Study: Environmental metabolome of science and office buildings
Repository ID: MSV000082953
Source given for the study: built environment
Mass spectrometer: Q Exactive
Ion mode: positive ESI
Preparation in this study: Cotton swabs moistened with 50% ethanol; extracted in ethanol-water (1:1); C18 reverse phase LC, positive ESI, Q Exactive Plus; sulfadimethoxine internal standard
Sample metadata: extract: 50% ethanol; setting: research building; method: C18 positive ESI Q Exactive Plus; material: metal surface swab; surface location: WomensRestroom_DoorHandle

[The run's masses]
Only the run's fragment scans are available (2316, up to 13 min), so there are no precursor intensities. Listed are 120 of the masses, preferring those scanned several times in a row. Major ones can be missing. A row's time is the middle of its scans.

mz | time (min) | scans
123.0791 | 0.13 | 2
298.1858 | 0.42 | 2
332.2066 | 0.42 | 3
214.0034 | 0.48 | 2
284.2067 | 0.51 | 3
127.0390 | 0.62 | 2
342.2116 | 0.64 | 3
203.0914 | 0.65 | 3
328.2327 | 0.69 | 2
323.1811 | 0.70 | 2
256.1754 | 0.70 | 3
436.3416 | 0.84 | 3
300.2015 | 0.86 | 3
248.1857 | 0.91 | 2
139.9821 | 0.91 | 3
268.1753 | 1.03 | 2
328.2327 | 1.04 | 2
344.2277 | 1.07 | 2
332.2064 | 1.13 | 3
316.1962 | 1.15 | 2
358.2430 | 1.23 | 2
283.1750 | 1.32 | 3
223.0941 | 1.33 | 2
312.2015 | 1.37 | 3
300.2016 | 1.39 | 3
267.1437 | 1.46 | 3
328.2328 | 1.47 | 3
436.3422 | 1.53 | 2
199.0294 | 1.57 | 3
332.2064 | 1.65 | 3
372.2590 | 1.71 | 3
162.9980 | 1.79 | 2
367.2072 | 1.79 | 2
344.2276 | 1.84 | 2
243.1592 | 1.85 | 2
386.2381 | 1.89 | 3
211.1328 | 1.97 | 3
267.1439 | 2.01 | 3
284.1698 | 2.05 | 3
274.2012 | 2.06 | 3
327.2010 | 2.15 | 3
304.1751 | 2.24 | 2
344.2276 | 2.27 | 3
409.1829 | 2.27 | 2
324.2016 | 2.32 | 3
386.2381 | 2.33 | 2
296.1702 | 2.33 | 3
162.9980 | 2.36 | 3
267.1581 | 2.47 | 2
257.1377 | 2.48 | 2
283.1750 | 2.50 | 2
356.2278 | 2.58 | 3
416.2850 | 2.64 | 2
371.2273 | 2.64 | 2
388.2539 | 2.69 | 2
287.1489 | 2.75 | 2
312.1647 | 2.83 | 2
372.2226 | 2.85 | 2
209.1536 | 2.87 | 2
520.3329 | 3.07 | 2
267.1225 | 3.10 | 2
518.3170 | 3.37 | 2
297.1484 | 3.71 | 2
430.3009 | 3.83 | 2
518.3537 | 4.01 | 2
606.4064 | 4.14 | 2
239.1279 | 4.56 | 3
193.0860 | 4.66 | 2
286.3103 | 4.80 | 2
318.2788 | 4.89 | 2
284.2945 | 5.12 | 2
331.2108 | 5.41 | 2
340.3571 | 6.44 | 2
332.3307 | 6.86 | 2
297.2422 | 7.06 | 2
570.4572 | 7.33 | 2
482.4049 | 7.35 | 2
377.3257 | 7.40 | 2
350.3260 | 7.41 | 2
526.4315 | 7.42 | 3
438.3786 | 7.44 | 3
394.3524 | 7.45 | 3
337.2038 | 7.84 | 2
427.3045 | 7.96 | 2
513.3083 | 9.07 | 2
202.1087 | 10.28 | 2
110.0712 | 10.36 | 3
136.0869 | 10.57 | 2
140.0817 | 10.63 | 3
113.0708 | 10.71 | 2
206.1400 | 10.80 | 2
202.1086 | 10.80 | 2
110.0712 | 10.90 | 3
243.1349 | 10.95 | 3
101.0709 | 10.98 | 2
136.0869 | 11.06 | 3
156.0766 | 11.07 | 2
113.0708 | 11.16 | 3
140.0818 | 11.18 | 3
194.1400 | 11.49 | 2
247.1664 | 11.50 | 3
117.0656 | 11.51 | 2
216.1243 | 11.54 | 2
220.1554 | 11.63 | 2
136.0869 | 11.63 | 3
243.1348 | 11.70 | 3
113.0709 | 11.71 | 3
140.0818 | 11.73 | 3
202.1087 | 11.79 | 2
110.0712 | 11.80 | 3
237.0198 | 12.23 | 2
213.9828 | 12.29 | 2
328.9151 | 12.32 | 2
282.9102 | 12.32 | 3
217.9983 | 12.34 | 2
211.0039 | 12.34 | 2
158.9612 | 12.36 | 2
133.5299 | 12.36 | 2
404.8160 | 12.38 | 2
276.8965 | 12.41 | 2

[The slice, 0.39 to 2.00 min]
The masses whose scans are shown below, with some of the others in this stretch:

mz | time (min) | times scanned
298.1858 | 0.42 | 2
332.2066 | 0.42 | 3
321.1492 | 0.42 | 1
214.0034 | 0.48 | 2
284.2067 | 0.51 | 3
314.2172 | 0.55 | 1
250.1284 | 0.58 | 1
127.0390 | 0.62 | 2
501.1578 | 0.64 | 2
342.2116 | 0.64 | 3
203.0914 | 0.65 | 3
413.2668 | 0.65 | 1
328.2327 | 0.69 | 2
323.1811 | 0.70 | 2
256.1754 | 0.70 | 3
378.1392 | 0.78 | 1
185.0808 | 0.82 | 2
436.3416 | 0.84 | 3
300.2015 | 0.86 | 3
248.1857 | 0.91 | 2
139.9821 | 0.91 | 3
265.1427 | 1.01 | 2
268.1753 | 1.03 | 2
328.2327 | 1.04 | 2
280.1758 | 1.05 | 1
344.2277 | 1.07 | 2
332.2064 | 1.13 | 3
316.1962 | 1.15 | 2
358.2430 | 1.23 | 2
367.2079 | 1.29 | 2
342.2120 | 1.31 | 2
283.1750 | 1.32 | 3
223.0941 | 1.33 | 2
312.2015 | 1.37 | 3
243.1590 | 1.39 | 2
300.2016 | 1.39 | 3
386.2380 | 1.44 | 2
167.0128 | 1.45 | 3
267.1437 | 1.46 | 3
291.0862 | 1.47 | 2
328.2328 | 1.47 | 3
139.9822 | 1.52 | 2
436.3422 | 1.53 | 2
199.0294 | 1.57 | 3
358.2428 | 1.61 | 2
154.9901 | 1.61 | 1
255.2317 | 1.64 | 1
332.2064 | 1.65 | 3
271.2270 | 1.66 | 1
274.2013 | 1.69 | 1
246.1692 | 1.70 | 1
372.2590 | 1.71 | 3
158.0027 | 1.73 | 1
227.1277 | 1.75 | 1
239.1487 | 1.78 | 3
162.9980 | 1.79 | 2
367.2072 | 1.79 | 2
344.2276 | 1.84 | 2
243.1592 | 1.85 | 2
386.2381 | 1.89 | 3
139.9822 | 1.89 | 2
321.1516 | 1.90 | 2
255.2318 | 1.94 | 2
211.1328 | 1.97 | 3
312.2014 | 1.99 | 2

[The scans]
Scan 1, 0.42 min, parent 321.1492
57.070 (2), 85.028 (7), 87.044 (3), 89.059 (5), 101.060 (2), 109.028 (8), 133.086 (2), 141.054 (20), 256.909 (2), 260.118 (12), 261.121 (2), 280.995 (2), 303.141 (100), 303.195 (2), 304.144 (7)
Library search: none. No formula scored well. By mass alone: 141.054 C7H9O3+, 109.028 C6H5O2+, 89.059 C4H9O2+, 85.028 C4H5O2+.

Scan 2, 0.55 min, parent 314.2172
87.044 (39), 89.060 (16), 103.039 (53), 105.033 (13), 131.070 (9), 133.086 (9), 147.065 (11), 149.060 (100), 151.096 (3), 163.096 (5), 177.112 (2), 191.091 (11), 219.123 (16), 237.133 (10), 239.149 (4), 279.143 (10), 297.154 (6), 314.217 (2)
Likely magnesium adduct ion: MgC13H30N4O3+. Confidence 0.52.

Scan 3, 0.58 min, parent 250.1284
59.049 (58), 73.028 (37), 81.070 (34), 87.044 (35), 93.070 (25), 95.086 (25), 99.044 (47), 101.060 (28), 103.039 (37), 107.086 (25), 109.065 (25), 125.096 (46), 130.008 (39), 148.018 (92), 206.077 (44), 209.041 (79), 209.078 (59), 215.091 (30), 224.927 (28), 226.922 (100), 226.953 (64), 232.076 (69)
Composition C10H20NO6+; not identified further. Another ion of the same compound would help confirm this.

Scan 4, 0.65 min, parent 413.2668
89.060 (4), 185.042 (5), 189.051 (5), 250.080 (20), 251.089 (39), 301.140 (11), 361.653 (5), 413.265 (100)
Best ion formula, uncertain: C24H38NaO4+. A better scan would help confirm this.

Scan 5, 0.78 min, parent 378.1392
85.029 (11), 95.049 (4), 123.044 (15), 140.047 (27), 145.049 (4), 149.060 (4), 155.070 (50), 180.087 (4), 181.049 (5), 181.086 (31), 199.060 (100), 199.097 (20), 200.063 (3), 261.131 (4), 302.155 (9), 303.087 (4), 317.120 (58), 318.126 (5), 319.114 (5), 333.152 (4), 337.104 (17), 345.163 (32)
[M+NH4]+ of C15H20O10; probably Glucosyringic acid, COc1cc(C(=O)O)cc(OC)c1OC1OC(CO)C(O)C(O)C1O or a near isomer. Confidence 0.89. Likely class: Tannins.
Peak assignments:
  m/z 199.097 C10H15O4+ (C5H9NO6 lost)
  m/z 199.060 C9H11O5+ (C6H13NO5 lost)
  m/z 181.086 C10H13O3+ (C5H11NO7 lost)
  m/z 181.049 C9H9O4+ (C6H15NO6 lost)
  m/z 180.087 C6H14NO5+ (C9H10O5 lost)
  m/z 155.070 C8H11O3+
  m/z 149.060 C9H9O2+
  m/z 140.047 C7H8O3+•
  m/z 123.044 C7H7O2+
  m/z 95.049 C6H7O+
  m/z 85.029 C4H5O2+
Ranked candidates for C15H20O10 [M+NH4]+:
  Glucosyringic acid, COc1cc(C(=O)O)cc(OC)c1OC1OC(CO)C(O)C(O)C1O 33%
  Benzoic acid + 1O, 2MeO, O-Hex, COc1cc(C(=O)OC2OC(CO)C(O)C(O)C2O)cc(OC)c1O 18%
  not listed 49%

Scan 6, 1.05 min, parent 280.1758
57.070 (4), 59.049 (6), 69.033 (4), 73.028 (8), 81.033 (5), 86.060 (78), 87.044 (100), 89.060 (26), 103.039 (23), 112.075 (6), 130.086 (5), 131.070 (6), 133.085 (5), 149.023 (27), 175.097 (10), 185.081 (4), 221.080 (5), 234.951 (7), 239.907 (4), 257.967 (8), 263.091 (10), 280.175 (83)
Likely formula C12H25NO6 ([M+H]+, ion C12H26NO6+). Confidence 0.89.
Peak assignments:
  m/z 280.175 C12H26NO6+ precursor
  m/z 185.081 C9H13O4+
  m/z 175.097 C8H15O4+ (C4H11NO2 lost)
  m/z 131.070 C6H11O3+ (C6H15NO3 lost)
  m/z 130.086 C6H12NO2+ (C6H14O4 lost)
  m/z 112.075 C6H10NO+
  m/z 103.039 C4H7O3+ (C8H19NO3 lost)
  m/z 89.060 C4H9O2+ (C8H17NO4 lost)
  m/z 87.044 C4H7O2+ (C8H19NO4 lost)
  m/z 86.060 C4H8NO+ (C8H18O5 lost)
  m/z 81.033 C5H5O+
  m/z 73.028 C3H5O2+
  m/z 59.049 C3H7O+
Ranked candidates for C12H25NO6 [M+H]+:
  NCCCC(=O)OCCOCCOCCOCCO 36%
  CC(=O)NCCOCCOCCOCCOCCO (in silico) 8%
  4-[2-[2-[2-(2-hydroxyethoxy)ethoxy]ethoxy]ethoxy]butanamide, NC(=O)CCCOCCOCCOCCOCCO 5%
  not listed 51%

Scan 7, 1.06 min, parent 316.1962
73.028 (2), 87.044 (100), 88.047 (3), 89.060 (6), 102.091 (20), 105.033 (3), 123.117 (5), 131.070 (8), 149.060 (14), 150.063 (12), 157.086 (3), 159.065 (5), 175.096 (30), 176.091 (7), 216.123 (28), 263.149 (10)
Best ion formula, uncertain: C12H30NO8+. Another ion of the same compound would help confirm this. Confidence 0.65.
Peak assignments:
  m/z 263.149 C12H23O6+ (2 H2O + NH3 lost)
  m/z 216.123 C10H18NO4+
  m/z 159.065 C7H11O4+
  m/z 149.060 C9H9O2+
  m/z 131.070 C6H11O3+
  m/z 123.117 C9H15+
  m/z 102.091 C5H12NO+
  m/z 89.060 C4H9O2+
  m/z 87.044 C4H7O2+

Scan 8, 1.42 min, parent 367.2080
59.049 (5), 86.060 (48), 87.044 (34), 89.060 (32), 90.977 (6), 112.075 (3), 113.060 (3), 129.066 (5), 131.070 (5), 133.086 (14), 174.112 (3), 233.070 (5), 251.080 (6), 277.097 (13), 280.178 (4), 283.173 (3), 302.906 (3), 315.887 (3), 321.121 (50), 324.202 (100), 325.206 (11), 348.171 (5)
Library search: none. No formula scored well. Neutral losses: HNCO to 324.202. By mass alone: 89.060 C4H9O2+, 87.044 C4H7O2+, 86.060 C4H8NO+, 59.049 C3H7O+. Possible markers: 89.060 (polyethylene glycol unit).

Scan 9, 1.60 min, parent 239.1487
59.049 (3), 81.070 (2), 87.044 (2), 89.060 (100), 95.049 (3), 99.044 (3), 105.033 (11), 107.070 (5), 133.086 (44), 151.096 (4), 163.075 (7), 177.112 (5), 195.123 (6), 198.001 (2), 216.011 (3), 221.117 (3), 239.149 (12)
[M+H]+ of C10H22O6; probably pentaethylene glycol, OCCOCCOCCOCCOCCO or a near isomer. Confidence 0.72. Likely class: Organooxygen compounds.
Peak assignments:
  m/z 239.149 C10H23O6+ precursor
  m/z 195.123 C8H19O5+ (C2H4O lost)
  m/z 107.070 C4H11O3+ (C6H12O3 lost)
  m/z 105.033 C7H5O+
  m/z 89.060 C4H9O2+ (C6H14O4 lost)
Ranked candidates for C10H22O6 [M+H]+:
  pentaethylene glycol, OCCOCCOCCOCCOCCO 39%
  not listed 61%

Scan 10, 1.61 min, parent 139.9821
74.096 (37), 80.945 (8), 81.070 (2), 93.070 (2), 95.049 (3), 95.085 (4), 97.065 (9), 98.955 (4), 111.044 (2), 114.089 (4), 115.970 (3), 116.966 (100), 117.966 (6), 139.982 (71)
Likely inorganic or metal-containing ion. A better scan would help confirm this. Confidence 0.78.

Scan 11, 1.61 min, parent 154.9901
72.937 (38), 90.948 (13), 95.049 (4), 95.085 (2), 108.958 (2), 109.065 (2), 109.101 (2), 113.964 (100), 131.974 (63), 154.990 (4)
Likely inorganic or metal-containing ion. Confidence 0.80.

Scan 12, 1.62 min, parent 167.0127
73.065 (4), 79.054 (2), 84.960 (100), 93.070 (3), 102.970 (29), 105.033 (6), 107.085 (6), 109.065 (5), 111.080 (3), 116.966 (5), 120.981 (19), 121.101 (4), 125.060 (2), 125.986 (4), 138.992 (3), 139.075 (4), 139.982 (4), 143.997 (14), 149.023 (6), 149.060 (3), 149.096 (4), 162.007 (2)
Likely inorganic or metal-containing ion. Confidence 0.80.

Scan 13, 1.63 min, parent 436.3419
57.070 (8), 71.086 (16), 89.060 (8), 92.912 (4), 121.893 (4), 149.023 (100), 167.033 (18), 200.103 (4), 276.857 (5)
Likely formula C26H42O4 ([M+NH4]+, ion C26H46NO4+). Confidence 0.92. Likely class: Benzene and substituted derivatives.
Peak assignments:
  m/z 167.033 C8H7O4+
  m/z 149.023 C8H5O3+
  m/z 71.086 C5H11+
  m/z 57.070 C4H9+
Ranked candidates for C26H42O4 [M+NH4]+:
  Dinonyl phthalate, CCCCCCCCCOC(=O)c1ccccc1C(=O)OCCCCCCCCC 11%
  Octyl decyl phthalate, CCCCCCCCCCOC(=O)c1ccccc1C(=O)OCCCCCCCC 5%
  1-O-heptyl 2-O-undecyl benzene-1,2-dicarboxylate, CCCCCCCCCCCOC(=O)c1ccccc1C(=O)OCCCCCCC 4%
  bis(2-ethylheptyl) benzene-1,2-dicarboxylate, CCCCCC(CC)COC(=O)c1ccccc1C(=O)OCC(CC)CCCCC 3%
  not listed 77%

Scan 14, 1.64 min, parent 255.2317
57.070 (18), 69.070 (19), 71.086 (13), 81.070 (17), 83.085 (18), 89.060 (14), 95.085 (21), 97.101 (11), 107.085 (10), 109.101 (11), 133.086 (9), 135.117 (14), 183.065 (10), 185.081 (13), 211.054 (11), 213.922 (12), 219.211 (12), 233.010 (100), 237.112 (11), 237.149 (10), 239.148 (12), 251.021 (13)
Composition C16H31O2+; not identified further.

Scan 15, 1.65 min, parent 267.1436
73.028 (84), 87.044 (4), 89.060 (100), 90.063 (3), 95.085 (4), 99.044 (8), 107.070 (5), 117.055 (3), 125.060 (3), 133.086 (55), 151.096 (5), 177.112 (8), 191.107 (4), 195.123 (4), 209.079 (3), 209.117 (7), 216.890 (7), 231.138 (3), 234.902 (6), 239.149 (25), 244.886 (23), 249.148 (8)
Likely formula C11H22O7 ([M+H]+, ion C11H23O7+). Confidence 0.88.
Peak assignments:
  m/z 239.149 C10H23O6+ (CO lost)
  m/z 151.096 C6H15O4+ (C5H8O3 lost)
  m/z 107.070 C4H11O3+ (C7H12O4 lost)
  m/z 99.044 C5H7O2+
  m/z 95.085 C7H11+
  m/z 89.060 C4H9O2+ (C7H14O5 lost)
  m/z 73.028 C3H5O2+ (C8H18O5 lost)
Ranked candidates for C11H22O7 [M+H]+:
  O=COCCOCCOCCOCCOCCO (in silico) 18%
  not listed 82%

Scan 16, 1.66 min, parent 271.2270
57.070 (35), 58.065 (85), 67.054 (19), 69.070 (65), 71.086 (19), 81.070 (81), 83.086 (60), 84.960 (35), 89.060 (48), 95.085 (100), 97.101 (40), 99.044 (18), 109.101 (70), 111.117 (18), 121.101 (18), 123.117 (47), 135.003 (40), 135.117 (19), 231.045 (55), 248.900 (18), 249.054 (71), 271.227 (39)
Likely formula C16H30O3 ([M+H]+, ion C16H31O3+). Confidence 0.89.
Peak assignments:
  m/z 271.227 C16H31O3+ precursor
  m/z 135.117 C10H15+
  m/z 123.117 C9H15+ (C7H16O3 lost)
  m/z 121.101 C9H13+
  m/z 111.117 C8H15+ (C8H16O3 lost)
  m/z 109.101 C8H13+ (C8H18O3 lost)
  m/z 99.044 C5H7O2+ (C11H24O lost)
  m/z 97.101 C7H13+ (C9H18O3 lost)
  m/z 95.085 C7H11+ (C9H20O3 lost)
  m/z 83.086 C6H11+ (C10H20O3 lost)
  m/z 81.070 C6H9+ (C10H22O3 lost)
  m/z 71.086 C5H11+
  m/z 69.070 C5H9+
  m/z 67.054 C5H7+
  m/z 57.070 C4H9+

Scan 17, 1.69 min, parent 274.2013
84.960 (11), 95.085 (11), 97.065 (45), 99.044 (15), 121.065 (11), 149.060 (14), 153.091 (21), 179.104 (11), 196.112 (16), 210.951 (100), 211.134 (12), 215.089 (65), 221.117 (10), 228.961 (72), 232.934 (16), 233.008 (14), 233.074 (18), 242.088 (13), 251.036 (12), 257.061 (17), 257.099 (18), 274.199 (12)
Composition C14H28NO4+; not identified further. A better scan would help confirm this. Much of the strong signal is not assigned to this ion.

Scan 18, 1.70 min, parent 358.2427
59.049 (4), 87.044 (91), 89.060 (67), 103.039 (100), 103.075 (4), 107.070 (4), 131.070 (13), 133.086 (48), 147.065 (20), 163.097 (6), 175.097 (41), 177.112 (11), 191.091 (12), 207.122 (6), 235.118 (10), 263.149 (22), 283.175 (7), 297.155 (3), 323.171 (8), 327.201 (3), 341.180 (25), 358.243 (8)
Best ion formula, uncertain: C15H36NO8+. Confidence 0.61.
Peak assignments:
  m/z 358.243 C15H36NO8+ precursor
  m/z 283.175 C12H27O7+ (C3H9NO lost)
  m/z 263.149 C12H23O6+
  m/z 191.091 C8H15O5+
  m/z 175.097 C8H15O4+
  m/z 163.097 C7H15O4+
  m/z 147.065 C6H11O4+
  m/z 131.070 C6H11O3+
  m/z 107.070 C4H11O3+
  m/z 103.075 C5H11O2+
  m/z 103.039 C4H7O3+
  m/z 89.060 C4H9O2+
  m/z 87.044 C4H7O2+
  m/z 59.049 C3H7O+

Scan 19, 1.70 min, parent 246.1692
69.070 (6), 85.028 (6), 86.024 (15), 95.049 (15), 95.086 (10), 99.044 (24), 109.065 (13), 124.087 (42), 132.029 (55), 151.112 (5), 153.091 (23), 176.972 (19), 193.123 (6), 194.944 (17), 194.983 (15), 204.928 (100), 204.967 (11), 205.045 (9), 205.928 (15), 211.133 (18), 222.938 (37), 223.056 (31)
Composition C12H24NO4+; not identified further.

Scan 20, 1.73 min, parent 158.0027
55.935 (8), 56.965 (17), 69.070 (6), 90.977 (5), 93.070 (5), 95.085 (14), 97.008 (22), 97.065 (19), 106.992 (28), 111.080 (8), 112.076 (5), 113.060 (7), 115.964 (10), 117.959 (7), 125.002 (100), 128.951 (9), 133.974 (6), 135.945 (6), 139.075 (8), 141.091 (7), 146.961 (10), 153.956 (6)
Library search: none. No formula scored well.

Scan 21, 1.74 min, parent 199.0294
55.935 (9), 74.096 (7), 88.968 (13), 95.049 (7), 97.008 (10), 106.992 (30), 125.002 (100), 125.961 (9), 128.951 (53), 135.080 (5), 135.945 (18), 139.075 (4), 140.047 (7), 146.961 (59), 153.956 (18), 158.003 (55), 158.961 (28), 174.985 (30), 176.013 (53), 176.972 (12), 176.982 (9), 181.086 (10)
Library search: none. No formula scored well.

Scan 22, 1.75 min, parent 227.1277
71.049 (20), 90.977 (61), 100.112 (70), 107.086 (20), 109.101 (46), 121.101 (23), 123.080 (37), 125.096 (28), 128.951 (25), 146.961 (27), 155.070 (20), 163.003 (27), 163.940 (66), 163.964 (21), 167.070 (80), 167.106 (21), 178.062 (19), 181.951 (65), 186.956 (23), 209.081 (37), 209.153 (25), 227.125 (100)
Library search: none. No formula scored well. Neutral losses: C2H4O2 to 167.106. By mass alone: 167.070 C9H11O3+, 155.070 C8H11O3+, 125.096 C8H13O+, 123.080 C8H11O+, 121.101 C9H13+, 109.101 C8H13+, 107.086 C8H11+, 71.049 C4H7O+.

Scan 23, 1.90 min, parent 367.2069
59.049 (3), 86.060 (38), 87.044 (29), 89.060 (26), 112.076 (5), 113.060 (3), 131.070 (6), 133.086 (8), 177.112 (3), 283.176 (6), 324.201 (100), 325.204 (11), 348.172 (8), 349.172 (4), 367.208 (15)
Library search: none. Formula candidates: C15H31N2O8+, score 0.27. Neutral losses: HNCO to 324.201. By mass alone: 131.070 C6H11O3+, 89.060 C4H9O2+, 87.044 C4H7O2+, 86.060 C4H8NO+. Possible markers: 89.060 (polyethylene glycol unit).

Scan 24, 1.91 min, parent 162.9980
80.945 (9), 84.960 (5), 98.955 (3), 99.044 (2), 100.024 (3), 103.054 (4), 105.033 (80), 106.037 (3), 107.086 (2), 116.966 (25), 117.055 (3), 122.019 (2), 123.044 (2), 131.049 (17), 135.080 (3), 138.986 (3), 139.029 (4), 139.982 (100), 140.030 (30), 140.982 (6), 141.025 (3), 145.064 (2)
Likely inorganic or metal-containing ion. A better scan would help confirm this. Confidence 0.78.

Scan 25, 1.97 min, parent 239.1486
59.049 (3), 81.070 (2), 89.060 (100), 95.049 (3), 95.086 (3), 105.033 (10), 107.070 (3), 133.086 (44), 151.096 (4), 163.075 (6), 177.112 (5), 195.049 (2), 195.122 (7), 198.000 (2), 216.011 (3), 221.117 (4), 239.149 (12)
[M+H]+ of C10H22O6; probably pentaethylene glycol, OCCOCCOCCOCCOCCO or a near isomer. Confidence 0.72. Likely class: Organooxygen compounds.
Peak assignments:
  m/z 239.149 C10H23O6+ precursor
  m/z 195.122 C8H19O5+ (C2H4O lost)
  m/z 105.033 C7H5O+
  m/z 89.060 C4H9O2+ (C6H14O4 lost)
Ranked candidates for C10H22O6 [M+H]+:
  pentaethylene glycol, OCCOCCOCCOCCOCCO 39%
  not listed 61%

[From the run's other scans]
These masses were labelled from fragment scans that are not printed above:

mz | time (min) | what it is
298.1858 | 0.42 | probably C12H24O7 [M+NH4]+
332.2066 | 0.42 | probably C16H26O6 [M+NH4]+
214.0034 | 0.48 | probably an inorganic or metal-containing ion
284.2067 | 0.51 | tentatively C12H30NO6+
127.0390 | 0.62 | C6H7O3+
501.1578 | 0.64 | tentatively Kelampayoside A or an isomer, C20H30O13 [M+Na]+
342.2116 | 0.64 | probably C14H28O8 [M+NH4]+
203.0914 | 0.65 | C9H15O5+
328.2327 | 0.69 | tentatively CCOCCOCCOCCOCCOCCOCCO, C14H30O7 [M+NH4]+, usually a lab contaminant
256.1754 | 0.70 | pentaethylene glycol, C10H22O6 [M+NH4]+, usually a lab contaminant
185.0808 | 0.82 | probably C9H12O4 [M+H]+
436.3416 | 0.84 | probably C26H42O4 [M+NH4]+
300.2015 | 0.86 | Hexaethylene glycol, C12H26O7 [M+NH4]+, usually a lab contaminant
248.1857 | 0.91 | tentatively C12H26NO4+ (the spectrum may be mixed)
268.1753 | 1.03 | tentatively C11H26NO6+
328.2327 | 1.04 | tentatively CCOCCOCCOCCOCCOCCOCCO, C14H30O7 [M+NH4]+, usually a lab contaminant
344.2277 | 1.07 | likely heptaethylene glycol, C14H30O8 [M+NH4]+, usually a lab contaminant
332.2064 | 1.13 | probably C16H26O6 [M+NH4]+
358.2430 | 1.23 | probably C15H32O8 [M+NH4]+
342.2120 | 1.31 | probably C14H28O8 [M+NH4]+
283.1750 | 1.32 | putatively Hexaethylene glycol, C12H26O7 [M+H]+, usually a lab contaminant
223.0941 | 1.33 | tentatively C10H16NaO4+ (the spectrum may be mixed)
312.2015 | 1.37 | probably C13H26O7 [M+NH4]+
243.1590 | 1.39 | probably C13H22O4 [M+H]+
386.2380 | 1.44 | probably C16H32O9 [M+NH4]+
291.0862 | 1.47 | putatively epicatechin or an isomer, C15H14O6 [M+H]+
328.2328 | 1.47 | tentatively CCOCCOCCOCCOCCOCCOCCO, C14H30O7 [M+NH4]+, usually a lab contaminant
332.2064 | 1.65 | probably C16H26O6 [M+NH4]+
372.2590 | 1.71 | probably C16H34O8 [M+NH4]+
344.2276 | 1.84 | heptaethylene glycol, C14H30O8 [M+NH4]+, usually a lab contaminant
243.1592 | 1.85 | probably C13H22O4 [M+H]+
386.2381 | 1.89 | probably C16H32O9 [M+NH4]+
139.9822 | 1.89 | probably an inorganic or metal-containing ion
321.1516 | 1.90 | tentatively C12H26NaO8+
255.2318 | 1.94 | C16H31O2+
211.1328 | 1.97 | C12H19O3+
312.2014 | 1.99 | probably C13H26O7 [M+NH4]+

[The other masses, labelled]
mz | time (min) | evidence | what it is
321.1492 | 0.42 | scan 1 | unlabelled
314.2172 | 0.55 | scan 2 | probably a magnesium adduct ion
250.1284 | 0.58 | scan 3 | probably C10H20NO6+
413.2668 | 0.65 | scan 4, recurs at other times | tentatively C24H38NaO4+ (perhaps background, or a peak's tail)
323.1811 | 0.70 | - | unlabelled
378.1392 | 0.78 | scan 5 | likely Glucosyringic acid or an isomer, C15H20O10 [M+NH4]+
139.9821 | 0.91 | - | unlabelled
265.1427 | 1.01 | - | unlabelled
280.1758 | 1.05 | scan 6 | probably C12H25NO6 [M+H]+
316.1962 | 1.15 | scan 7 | tentatively C12H30NO8+
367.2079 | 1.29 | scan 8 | unlabelled
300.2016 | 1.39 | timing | probably [M+NH4]+ of the molecule that gives 283.1750 (putatively Hexaethylene glycol), usually a lab contaminant
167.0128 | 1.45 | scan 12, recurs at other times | probably an inorganic or metal-containing ion (perhaps background, or a peak's tail)
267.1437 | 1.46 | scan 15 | probably C11H22O7 [M+H]+
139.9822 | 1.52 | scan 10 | probably an inorganic or metal-containing ion
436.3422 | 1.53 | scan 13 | probably C26H42O4 [M+NH4]+
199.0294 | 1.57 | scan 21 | unlabelled
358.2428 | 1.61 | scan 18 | tentatively C15H36NO8+
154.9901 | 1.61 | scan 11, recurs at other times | probably an inorganic or metal-containing ion (perhaps background, or a peak's tail)
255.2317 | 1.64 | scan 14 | probably C16H31O2+
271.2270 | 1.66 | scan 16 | probably C16H30O3 [M+H]+
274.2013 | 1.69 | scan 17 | probably C14H28NO4+ (the spectrum may be mixed)
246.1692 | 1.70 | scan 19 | probably C12H24NO4+
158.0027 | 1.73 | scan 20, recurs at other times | unlabelled (perhaps background, or a peak's tail)
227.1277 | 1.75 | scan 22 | unlabelled
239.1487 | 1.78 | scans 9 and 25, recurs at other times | likely pentaethylene glycol or an isomer, C10H22O6 [M+H]+, usually a lab contaminant (perhaps background, or a peak's tail)
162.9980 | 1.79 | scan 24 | probably an inorganic or metal-containing ion
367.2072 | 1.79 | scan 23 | unlabelled

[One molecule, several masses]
- At 1.32 min, 2 masses probably come from one molecule, putatively Hexaethylene glycol (C12H26O7), usually a lab contaminant: 283.1750 [M+H]+ and 300.2016 [M+NH4]+.